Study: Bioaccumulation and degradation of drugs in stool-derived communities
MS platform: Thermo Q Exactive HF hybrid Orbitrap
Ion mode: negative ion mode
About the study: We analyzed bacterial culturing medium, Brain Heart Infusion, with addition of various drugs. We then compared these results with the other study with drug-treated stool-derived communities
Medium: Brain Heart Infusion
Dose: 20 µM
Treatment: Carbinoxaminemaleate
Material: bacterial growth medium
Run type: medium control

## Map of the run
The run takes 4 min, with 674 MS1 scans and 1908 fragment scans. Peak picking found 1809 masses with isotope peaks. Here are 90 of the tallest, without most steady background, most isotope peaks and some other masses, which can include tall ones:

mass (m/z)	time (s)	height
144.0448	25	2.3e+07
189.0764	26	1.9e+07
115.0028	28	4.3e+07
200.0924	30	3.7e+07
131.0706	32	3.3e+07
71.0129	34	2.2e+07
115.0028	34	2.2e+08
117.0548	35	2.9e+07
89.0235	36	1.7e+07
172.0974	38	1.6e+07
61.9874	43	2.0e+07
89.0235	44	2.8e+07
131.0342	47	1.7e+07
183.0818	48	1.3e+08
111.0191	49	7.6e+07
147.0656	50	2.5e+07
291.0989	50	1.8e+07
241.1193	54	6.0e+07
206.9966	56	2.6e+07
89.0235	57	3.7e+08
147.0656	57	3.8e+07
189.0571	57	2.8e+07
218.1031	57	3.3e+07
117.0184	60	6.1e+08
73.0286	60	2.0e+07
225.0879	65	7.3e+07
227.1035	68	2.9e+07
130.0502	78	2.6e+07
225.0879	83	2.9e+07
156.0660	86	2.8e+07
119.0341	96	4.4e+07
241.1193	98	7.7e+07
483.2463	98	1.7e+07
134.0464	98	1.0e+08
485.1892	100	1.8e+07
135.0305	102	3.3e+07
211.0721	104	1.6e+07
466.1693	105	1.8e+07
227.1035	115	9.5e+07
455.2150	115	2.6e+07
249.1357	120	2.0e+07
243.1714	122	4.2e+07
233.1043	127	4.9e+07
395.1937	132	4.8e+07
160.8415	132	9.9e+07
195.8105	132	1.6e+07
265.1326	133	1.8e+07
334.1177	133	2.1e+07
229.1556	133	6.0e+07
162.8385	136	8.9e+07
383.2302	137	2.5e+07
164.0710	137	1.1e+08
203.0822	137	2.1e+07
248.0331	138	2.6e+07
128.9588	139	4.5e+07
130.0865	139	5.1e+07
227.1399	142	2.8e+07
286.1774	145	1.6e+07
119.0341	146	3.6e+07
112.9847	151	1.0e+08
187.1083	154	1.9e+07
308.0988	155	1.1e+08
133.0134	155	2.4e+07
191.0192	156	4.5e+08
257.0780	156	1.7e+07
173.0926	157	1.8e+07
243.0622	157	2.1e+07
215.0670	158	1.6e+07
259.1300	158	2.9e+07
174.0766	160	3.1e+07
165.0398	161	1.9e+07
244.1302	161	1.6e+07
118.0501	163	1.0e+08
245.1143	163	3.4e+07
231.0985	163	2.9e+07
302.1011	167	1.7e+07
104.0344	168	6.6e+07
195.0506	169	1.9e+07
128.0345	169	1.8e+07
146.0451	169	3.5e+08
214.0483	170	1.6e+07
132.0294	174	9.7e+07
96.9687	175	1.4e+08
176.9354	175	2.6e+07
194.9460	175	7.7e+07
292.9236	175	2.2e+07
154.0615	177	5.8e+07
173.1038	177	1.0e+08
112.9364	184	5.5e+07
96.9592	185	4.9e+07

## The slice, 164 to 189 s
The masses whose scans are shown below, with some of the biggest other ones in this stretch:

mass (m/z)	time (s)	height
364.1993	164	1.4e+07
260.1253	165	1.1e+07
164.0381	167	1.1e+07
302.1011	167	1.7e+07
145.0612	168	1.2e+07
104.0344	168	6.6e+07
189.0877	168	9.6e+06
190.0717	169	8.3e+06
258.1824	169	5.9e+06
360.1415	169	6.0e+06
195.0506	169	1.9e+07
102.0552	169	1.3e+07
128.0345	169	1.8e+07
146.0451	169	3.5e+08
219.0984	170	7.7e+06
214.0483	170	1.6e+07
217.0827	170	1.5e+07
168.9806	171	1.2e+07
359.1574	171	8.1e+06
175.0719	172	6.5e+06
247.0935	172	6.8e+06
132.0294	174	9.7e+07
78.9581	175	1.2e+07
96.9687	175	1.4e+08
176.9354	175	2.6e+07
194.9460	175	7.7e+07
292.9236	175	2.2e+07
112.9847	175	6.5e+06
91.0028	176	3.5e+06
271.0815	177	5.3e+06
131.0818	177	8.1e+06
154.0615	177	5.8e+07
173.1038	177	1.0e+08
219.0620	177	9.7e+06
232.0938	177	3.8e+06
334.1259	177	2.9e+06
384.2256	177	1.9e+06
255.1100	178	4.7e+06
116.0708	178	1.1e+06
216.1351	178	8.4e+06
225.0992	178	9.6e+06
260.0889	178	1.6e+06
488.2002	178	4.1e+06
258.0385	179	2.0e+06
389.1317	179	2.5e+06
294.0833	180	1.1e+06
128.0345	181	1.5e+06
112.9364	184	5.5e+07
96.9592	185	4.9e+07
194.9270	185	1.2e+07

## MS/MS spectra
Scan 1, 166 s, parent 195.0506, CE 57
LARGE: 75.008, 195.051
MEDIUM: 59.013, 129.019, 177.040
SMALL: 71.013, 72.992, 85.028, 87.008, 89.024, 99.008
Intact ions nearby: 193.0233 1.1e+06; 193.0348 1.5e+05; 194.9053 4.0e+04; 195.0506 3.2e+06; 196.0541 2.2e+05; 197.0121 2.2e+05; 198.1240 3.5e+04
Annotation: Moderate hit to Gluconic acid, OC(C(O)CO)C(O)C(O)C(=O)O; C6H12O7 as [M-H]-. The formula is firmer than the structure.
Peak formulas, by exact mass:
m/z 59.013 C2H3O2-
m/z 71.013 C3H3O2-
m/z 72.992 C2HO3-
m/z 75.008 C2H3O3-
m/z 85.028 C4H5O2-
m/z 87.008 C3H3O3-
m/z 89.024 C3H5O3-
m/z 99.008 C4H3O3-
m/z 129.019 C5H5O4-
m/z 177.040 C6H9O6-
m/z 195.051 C6H11O7- precursor

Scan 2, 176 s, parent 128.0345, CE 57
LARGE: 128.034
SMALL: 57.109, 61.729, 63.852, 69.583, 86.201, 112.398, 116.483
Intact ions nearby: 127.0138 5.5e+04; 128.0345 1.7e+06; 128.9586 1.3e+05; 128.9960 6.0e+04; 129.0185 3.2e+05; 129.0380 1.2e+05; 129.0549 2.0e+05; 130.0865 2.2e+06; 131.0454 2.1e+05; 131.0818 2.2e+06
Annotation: Ion formula C5H6NO3-; adduct and structure open. This scan alone may not settle the call.

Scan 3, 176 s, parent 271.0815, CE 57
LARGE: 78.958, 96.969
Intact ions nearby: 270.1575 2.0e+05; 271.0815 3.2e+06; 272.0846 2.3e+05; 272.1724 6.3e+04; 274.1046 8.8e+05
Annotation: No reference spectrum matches. Formula candidates: C6H16N4O6P- 0.15.

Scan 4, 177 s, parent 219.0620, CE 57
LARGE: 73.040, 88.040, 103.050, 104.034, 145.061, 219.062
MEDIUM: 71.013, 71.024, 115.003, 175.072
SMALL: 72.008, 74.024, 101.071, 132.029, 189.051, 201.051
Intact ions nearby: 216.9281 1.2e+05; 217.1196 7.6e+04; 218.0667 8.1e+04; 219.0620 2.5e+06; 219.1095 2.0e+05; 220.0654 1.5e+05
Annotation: Tentatively H-ser-asp-oh, NC(CO)C(=O)NC(CC(=O)O)C(=O)O or a related isomer (C7H12N2O6, [M-H]-).
Peak formulas, by exact mass:
m/z 71.013 C3H3O2-
m/z 71.024 C2H3N2O-
m/z 72.008 C2H2NO2-
m/z 73.040 C2H5N2O-
m/z 74.024 C2H4NO2-
m/z 88.040 C3H6NO2-
m/z 101.071 C4H9N2O-
m/z 103.050 C3H7N2O2-
m/z 104.034 C3H6NO3-
m/z 115.003 C4H3O4-
m/z 132.029 C4H6NO4-
m/z 145.061 C5H9N2O3-
m/z 175.072 C6H11N2O4-
m/z 189.051 C6H9N2O5-
m/z 201.051 C7H9N2O5-
m/z 219.062 C7H11N2O6- precursor

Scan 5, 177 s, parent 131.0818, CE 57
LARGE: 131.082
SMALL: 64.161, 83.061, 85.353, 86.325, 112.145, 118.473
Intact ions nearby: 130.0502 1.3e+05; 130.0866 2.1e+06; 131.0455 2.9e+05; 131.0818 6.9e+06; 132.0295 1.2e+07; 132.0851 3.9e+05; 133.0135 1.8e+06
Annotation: Ion formula C5H11N2O2-; adduct and structure open. This scan alone may not settle the call.

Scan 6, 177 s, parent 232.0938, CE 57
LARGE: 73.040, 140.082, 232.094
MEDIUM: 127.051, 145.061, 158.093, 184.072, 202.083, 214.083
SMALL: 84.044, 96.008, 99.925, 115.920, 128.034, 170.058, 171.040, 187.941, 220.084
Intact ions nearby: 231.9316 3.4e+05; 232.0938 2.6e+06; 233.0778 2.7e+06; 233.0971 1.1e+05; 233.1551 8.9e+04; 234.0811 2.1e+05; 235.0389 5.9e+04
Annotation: Tentatively Ser-Gln, NC(=O)CCC(NC(=O)C(N)CO)C(=O)O or a related isomer (C8H15N3O5, [M-H]-). Likely class: Carboxylic acids and derivatives.
Peak formulas, by exact mass:
m/z 73.040 C2H5N2O-
m/z 84.044 C4H6NO-
m/z 96.008 C4H2NO2-
m/z 127.051 C5H7N2O2-
m/z 128.034 C5H6NO3-
m/z 140.082 C6H10N3O-
m/z 145.061 C5H9N2O3-
m/z 158.093 C6H12N3O2-
m/z 171.040 C6H7N2O4-
m/z 184.072 C7H10N3O3-
m/z 202.083 C7H12N3O4-
m/z 214.083 C8H12N3O4-
m/z 232.094 C8H14N3O5- precursor

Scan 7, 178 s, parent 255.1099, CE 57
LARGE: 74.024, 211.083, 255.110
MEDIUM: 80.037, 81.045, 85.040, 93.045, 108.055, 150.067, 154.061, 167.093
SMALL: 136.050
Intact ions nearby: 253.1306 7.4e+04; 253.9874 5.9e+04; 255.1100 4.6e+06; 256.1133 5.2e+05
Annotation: Ion formula C10H15N4O4-; adduct and structure open. Likely class: Carboxylic acids and derivatives.
Peak formulas, by exact mass:
m/z 74.024 C2H4NO2-
m/z 81.045 C4H5N2-
m/z 85.040 C3H5N2O-
m/z 93.045 C5H5N2-
m/z 108.055 C5H6N3-
m/z 150.067 C7H8N3O-
m/z 154.061 C6H8N3O2-
m/z 167.093 C7H11N4O-
m/z 255.110 C10H15N4O4- precursor

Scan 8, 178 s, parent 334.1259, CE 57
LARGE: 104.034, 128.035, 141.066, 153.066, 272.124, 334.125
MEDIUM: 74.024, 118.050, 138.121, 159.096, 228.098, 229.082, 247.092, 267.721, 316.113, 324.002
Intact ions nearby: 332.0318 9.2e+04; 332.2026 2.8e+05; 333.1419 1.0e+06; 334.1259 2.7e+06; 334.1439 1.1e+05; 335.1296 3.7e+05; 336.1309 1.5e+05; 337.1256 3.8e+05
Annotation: Tentatively Thr-Glu-Ser, CC(O)C(N)C(=O)NC(CCC(=O)O)C(=O)NC(CO)C(=O)O or a related isomer (C12H21N3O8, [M-H]-).
Peak formulas, by exact mass:
m/z 74.024 C2H4NO2-
m/z 104.034 C3H6NO3-
m/z 118.050 C4H8NO3-
m/z 128.035 C5H6NO3-
m/z 141.066 C6H9N2O2-
m/z 153.066 C7H9N2O2-
m/z 228.098 C9H14N3O4-
m/z 229.082 C9H13N2O5-
m/z 247.092 C9H15N2O6-
m/z 272.124 C11H18N3O5-
m/z 316.113 C12H18N3O7-
m/z 334.125 C12H20N3O8- precursor

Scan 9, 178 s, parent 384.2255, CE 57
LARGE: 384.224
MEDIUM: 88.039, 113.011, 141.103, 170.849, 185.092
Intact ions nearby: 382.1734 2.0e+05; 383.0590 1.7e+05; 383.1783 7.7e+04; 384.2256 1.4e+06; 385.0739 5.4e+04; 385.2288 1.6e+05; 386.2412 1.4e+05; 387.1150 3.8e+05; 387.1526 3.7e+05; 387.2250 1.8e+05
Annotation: Likely formula C17H31N5O5 ([M-H]-, ion C17H30N5O5-). This scan alone may not settle the call.
Structure candidates for C17H31N5O5 [M-H]-, most likely first:
CC(NC(=O)C1CCCN1C(=O)C(C)NC(=O)C(N)CCCCN)C(=O)O (in silico) 9%
CC(N)C(=O)NC(CCCCN)C(=O)N1CCCC1C(=O)NC(C)C(=O)O (in silico) 3%
other 88%
Peak formulas, by exact mass:
m/z 88.039 C3H6NO2-
m/z 141.103 C7H13N2O-
m/z 185.092 C8H13N2O3-
m/z 384.224 C17H30N5O5- precursor

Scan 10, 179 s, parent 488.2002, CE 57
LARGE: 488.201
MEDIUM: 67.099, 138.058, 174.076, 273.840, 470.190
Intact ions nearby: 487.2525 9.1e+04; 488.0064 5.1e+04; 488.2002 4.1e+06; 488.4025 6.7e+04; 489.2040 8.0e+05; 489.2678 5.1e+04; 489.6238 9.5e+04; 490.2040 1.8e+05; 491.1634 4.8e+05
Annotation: Ion C29H31NO4P-; neutral C29H32NO4P, RDBE 15; structure open.
Peak formulas, by exact mass:
m/z 470.190 C29H29NO3P-
m/z 488.201 C29H31NO4P- precursor

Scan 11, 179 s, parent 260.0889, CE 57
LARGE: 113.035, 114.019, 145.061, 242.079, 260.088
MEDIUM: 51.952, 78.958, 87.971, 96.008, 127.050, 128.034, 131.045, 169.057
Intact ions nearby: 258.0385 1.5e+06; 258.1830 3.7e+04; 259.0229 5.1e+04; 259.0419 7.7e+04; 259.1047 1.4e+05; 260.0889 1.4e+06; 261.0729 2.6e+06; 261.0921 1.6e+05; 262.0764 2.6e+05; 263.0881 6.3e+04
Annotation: Ion formula C9H14N3O6-; adduct and structure open. Likely class: Carboxylic acids and derivatives.
Peak formulas, by exact mass:
m/z 96.008 C4H2NO2-
m/z 113.035 C4H5N2O2-
m/z 114.019 C4H4NO3-
m/z 127.050 C5H7N2O2-
m/z 128.034 C5H6NO3-
m/z 131.045 C4H7N2O3-
m/z 145.061 C5H9N2O3-
m/z 242.079 C9H12N3O5-
m/z 260.088 C9H14N3O6- precursor

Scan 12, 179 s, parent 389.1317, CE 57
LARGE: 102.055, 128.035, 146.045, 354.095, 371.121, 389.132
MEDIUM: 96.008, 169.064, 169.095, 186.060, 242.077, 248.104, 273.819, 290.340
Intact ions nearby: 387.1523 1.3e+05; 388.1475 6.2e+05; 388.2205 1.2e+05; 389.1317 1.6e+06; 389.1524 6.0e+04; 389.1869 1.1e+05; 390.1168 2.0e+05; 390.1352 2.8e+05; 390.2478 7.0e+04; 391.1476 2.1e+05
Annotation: Tentatively Asp-Gln-Glu, NC(=O)CCC(NC(=O)C(N)CC(=O)O)C(=O)NC(CCC(=O)O)C(=O)O or a related isomer (C14H22N4O9, [M-H]-).
Peak formulas, by exact mass:
m/z 96.008 C4H2NO2-
m/z 102.055 C4H8NO2-
m/z 128.035 C5H6NO3-
m/z 146.045 C5H8NO4-
m/z 169.064 C12H9O-
m/z 186.060 C4H12NO7-
m/z 242.077 C9H12N3O5-
m/z 248.104 C12H14N3O3-
m/z 354.095 C14H16N3O8-
m/z 371.121 C14H19N4O8-
m/z 389.132 C14H21N4O9- precursor

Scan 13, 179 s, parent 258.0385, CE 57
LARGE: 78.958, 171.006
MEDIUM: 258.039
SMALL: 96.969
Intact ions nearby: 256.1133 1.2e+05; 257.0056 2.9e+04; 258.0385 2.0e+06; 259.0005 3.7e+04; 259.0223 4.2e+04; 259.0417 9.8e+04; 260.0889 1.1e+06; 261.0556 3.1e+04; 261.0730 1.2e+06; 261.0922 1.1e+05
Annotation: Tentatively glycero-3-phosphoserine, NC(COP(=O)(O)OCC(O)CO)C(=O)O (C6H14NO8P, [M-H]-). Likely class: Glycerophospholipids.
Structure candidates for C6H14NO8P [M-H]-, most likely first:
glycero-3-phosphoserine, NC(COP(=O)(O)OCC(O)CO)C(=O)O 64%
NC(COP(=O)(O)OC(CO)CO)C(=O)O 5%
other 31%
Peak formulas, by exact mass:
m/z 78.958 O3P-
m/z 96.969 H2O4P-
m/z 171.006 C3H8O6P-
m/z 258.039 C6H13NO8P- precursor

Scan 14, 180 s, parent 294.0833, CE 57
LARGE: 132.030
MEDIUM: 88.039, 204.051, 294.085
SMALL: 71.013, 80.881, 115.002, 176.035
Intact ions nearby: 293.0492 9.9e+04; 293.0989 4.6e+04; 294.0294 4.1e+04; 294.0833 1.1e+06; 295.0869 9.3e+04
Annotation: Tentatively O=C(O)CC(NCC(=O)C(O)C(O)C(O)CO)C(=O)O (C10H17NO9, [M-H]-).
Structure candidates for C10H17NO9 [M-H]-, most likely first:
O=C(O)CC(NCC(=O)C(O)C(O)C(O)CO)C(=O)O 52%
O=C(O)CC(NCC1(O)OC(CO)C(O)C1O)C(=O)O 4%
other 44%
Peak formulas, by exact mass:
m/z 71.013 C3H3O2-
m/z 88.039 C3H6NO2-
m/z 115.002 C4H3O4-
m/z 132.030 C4H6NO4-
m/z 176.035 C9H6NO3-
m/z 204.051 C7H10NO6-

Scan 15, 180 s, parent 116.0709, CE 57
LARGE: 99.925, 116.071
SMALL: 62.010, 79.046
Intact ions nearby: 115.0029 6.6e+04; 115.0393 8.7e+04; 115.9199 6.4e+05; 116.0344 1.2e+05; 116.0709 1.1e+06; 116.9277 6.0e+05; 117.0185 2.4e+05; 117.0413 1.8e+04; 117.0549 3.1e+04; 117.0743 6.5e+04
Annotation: Ion formula probably C5H10NO2-.

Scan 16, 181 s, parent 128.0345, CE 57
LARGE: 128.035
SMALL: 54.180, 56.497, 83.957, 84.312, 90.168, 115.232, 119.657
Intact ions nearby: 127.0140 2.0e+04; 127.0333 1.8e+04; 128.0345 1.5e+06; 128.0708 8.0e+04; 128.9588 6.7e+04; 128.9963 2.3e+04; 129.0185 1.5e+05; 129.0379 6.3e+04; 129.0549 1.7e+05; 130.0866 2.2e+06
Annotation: Ion formula probably C5H6NO3-. Possibly formed in the source.

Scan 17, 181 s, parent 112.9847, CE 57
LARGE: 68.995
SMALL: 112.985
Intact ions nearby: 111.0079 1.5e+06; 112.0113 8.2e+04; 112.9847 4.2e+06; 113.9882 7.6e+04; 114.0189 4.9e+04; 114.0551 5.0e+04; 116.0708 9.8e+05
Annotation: [M-H]- of C2HF3O2, probably Trifluoroacetic acid, O=C(O)C(F)(F)F. Likely class: Carboxylic acids and derivatives. This scan alone may not settle the call.
Structure candidates for C2HF3O2 [M-H]-, most likely first:
Trifluoroacetic acid, O=C(O)C(F)(F)F 77%
other 23%
Peak formulas, by exact mass:
m/z 68.995 CF3-
m/z 112.985 C2F3O2- precursor

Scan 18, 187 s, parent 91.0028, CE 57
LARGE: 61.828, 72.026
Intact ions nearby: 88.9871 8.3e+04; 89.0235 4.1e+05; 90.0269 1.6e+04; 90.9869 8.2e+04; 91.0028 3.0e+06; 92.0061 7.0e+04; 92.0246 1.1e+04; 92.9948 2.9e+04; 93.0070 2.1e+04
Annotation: Ion formula probably C2H3O4-. Possibly formed in the source. Much of the strong signal is not assigned to this ion.

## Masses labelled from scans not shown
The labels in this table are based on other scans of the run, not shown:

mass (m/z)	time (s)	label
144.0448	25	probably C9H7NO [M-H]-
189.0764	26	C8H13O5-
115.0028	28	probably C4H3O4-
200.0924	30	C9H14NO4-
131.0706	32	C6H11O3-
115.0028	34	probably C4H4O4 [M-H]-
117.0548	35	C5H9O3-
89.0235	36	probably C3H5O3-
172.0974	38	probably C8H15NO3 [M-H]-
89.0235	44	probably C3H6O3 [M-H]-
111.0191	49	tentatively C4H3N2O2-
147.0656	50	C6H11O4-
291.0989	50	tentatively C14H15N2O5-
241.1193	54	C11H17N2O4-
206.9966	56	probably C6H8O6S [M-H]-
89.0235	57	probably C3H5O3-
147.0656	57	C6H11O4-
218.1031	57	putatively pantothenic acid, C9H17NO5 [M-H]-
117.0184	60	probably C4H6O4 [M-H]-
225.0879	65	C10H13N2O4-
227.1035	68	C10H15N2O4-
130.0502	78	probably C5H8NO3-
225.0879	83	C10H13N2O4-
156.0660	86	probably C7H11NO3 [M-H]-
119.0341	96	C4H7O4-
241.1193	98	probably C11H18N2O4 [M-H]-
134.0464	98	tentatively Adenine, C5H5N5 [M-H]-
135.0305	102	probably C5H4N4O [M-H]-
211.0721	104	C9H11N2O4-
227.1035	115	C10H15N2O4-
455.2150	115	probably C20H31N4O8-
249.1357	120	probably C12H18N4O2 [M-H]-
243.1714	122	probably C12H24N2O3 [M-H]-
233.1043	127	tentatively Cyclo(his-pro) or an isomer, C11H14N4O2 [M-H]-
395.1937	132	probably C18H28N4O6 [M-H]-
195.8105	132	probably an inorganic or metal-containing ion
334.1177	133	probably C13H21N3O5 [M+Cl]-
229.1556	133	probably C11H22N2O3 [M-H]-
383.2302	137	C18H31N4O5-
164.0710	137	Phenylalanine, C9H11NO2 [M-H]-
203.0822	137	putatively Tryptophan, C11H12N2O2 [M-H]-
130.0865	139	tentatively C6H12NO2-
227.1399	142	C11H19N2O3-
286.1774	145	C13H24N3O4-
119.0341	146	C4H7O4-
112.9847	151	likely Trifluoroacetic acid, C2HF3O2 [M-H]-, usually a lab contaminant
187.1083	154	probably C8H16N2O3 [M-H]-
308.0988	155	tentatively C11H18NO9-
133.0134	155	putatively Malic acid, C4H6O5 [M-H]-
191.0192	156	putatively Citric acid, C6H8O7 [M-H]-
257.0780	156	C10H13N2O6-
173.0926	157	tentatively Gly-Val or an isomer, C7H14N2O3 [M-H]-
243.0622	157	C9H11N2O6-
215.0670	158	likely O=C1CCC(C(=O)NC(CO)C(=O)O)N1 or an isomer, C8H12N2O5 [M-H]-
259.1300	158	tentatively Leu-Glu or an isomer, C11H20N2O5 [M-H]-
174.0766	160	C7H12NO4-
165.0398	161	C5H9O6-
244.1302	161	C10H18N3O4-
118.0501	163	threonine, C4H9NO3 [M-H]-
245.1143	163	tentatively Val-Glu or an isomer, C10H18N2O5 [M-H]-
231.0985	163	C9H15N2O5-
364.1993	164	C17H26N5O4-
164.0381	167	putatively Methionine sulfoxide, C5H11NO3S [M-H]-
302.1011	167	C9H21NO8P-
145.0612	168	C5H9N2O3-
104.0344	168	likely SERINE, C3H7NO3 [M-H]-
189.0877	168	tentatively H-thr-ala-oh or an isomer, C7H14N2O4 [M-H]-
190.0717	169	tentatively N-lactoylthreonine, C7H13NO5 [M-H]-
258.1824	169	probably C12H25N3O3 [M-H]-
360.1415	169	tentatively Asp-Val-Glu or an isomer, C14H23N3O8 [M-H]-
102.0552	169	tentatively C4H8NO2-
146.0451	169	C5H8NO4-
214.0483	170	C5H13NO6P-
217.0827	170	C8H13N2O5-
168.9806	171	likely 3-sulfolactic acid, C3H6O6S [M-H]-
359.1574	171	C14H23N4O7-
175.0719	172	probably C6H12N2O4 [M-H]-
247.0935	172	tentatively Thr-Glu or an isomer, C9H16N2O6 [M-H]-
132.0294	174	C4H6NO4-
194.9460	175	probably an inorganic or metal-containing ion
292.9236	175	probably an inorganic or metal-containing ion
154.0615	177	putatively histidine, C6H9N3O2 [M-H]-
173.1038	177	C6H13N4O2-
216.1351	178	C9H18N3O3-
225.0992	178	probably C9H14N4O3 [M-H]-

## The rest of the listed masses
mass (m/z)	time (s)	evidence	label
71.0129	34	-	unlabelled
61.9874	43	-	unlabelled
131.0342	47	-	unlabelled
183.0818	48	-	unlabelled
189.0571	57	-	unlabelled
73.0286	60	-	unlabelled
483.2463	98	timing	probably [2M-H]- of the molecule that gives 241.1193 (C11H18N2O4)
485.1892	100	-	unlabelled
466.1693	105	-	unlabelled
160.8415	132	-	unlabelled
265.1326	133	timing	probably [M+Cl]- of the molecule that gives 229.1556 (C11H22N2O3)
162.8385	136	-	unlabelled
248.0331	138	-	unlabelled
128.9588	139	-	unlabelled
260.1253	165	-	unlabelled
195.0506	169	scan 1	tentatively Gluconic acid or an isomer, C6H12O7 [M-H]-
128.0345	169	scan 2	probably C5H6NO3-
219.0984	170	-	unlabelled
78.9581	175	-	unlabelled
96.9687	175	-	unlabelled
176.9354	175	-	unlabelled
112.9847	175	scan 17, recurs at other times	likely Trifluoroacetic acid, C2HF3O2 [M-H]-, usually a lab contaminant (perhaps background, or a peak's tail)
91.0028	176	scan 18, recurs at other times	tentatively C2H3O4- (the spectrum may be mixed) (perhaps background, or a peak's tail)
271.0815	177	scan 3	unlabelled
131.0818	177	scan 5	probably C5H11N2O2-
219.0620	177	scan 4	tentatively H-ser-asp-oh or an isomer, C7H12N2O6 [M-H]-
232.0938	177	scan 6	tentatively Ser-Gln or an isomer, C8H15N3O5 [M-H]-
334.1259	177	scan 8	tentatively Thr-Glu-Ser or an isomer, C12H21N3O8 [M-H]-
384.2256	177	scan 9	probably C17H31N5O5 [M-H]-
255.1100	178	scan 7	C10H15N4O4-
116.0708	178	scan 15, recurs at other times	tentatively C5H10NO2- (perhaps background, or a peak's tail)
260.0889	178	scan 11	C9H14N3O6-
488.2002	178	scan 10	C29H31NO4P-
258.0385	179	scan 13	tentatively glycero-3-phosphoserine, C6H14NO8P [M-H]-
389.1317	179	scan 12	tentatively Asp-Gln-Glu or an isomer, C14H22N4O9 [M-H]-
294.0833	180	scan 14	tentatively O=C(O)CC(NCC(=O)C(O)C(O)C(O)CO)C(=O)O, C10H17NO9 [M-H]-
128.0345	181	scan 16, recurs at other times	tentatively C5H6NO3- (perhaps background, or a peak's tail)
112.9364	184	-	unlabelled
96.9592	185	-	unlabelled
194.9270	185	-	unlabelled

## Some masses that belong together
- At 98 s, 2 masses probably come from one molecule, C11H18N2O4: 241.1193 [M-H]- and 483.2463 [2M-H]-.
- At 133 s, 2 masses probably come from one molecule, C11H22N2O3: 229.1556 [M-H]- and 265.1326 [M+Cl]-.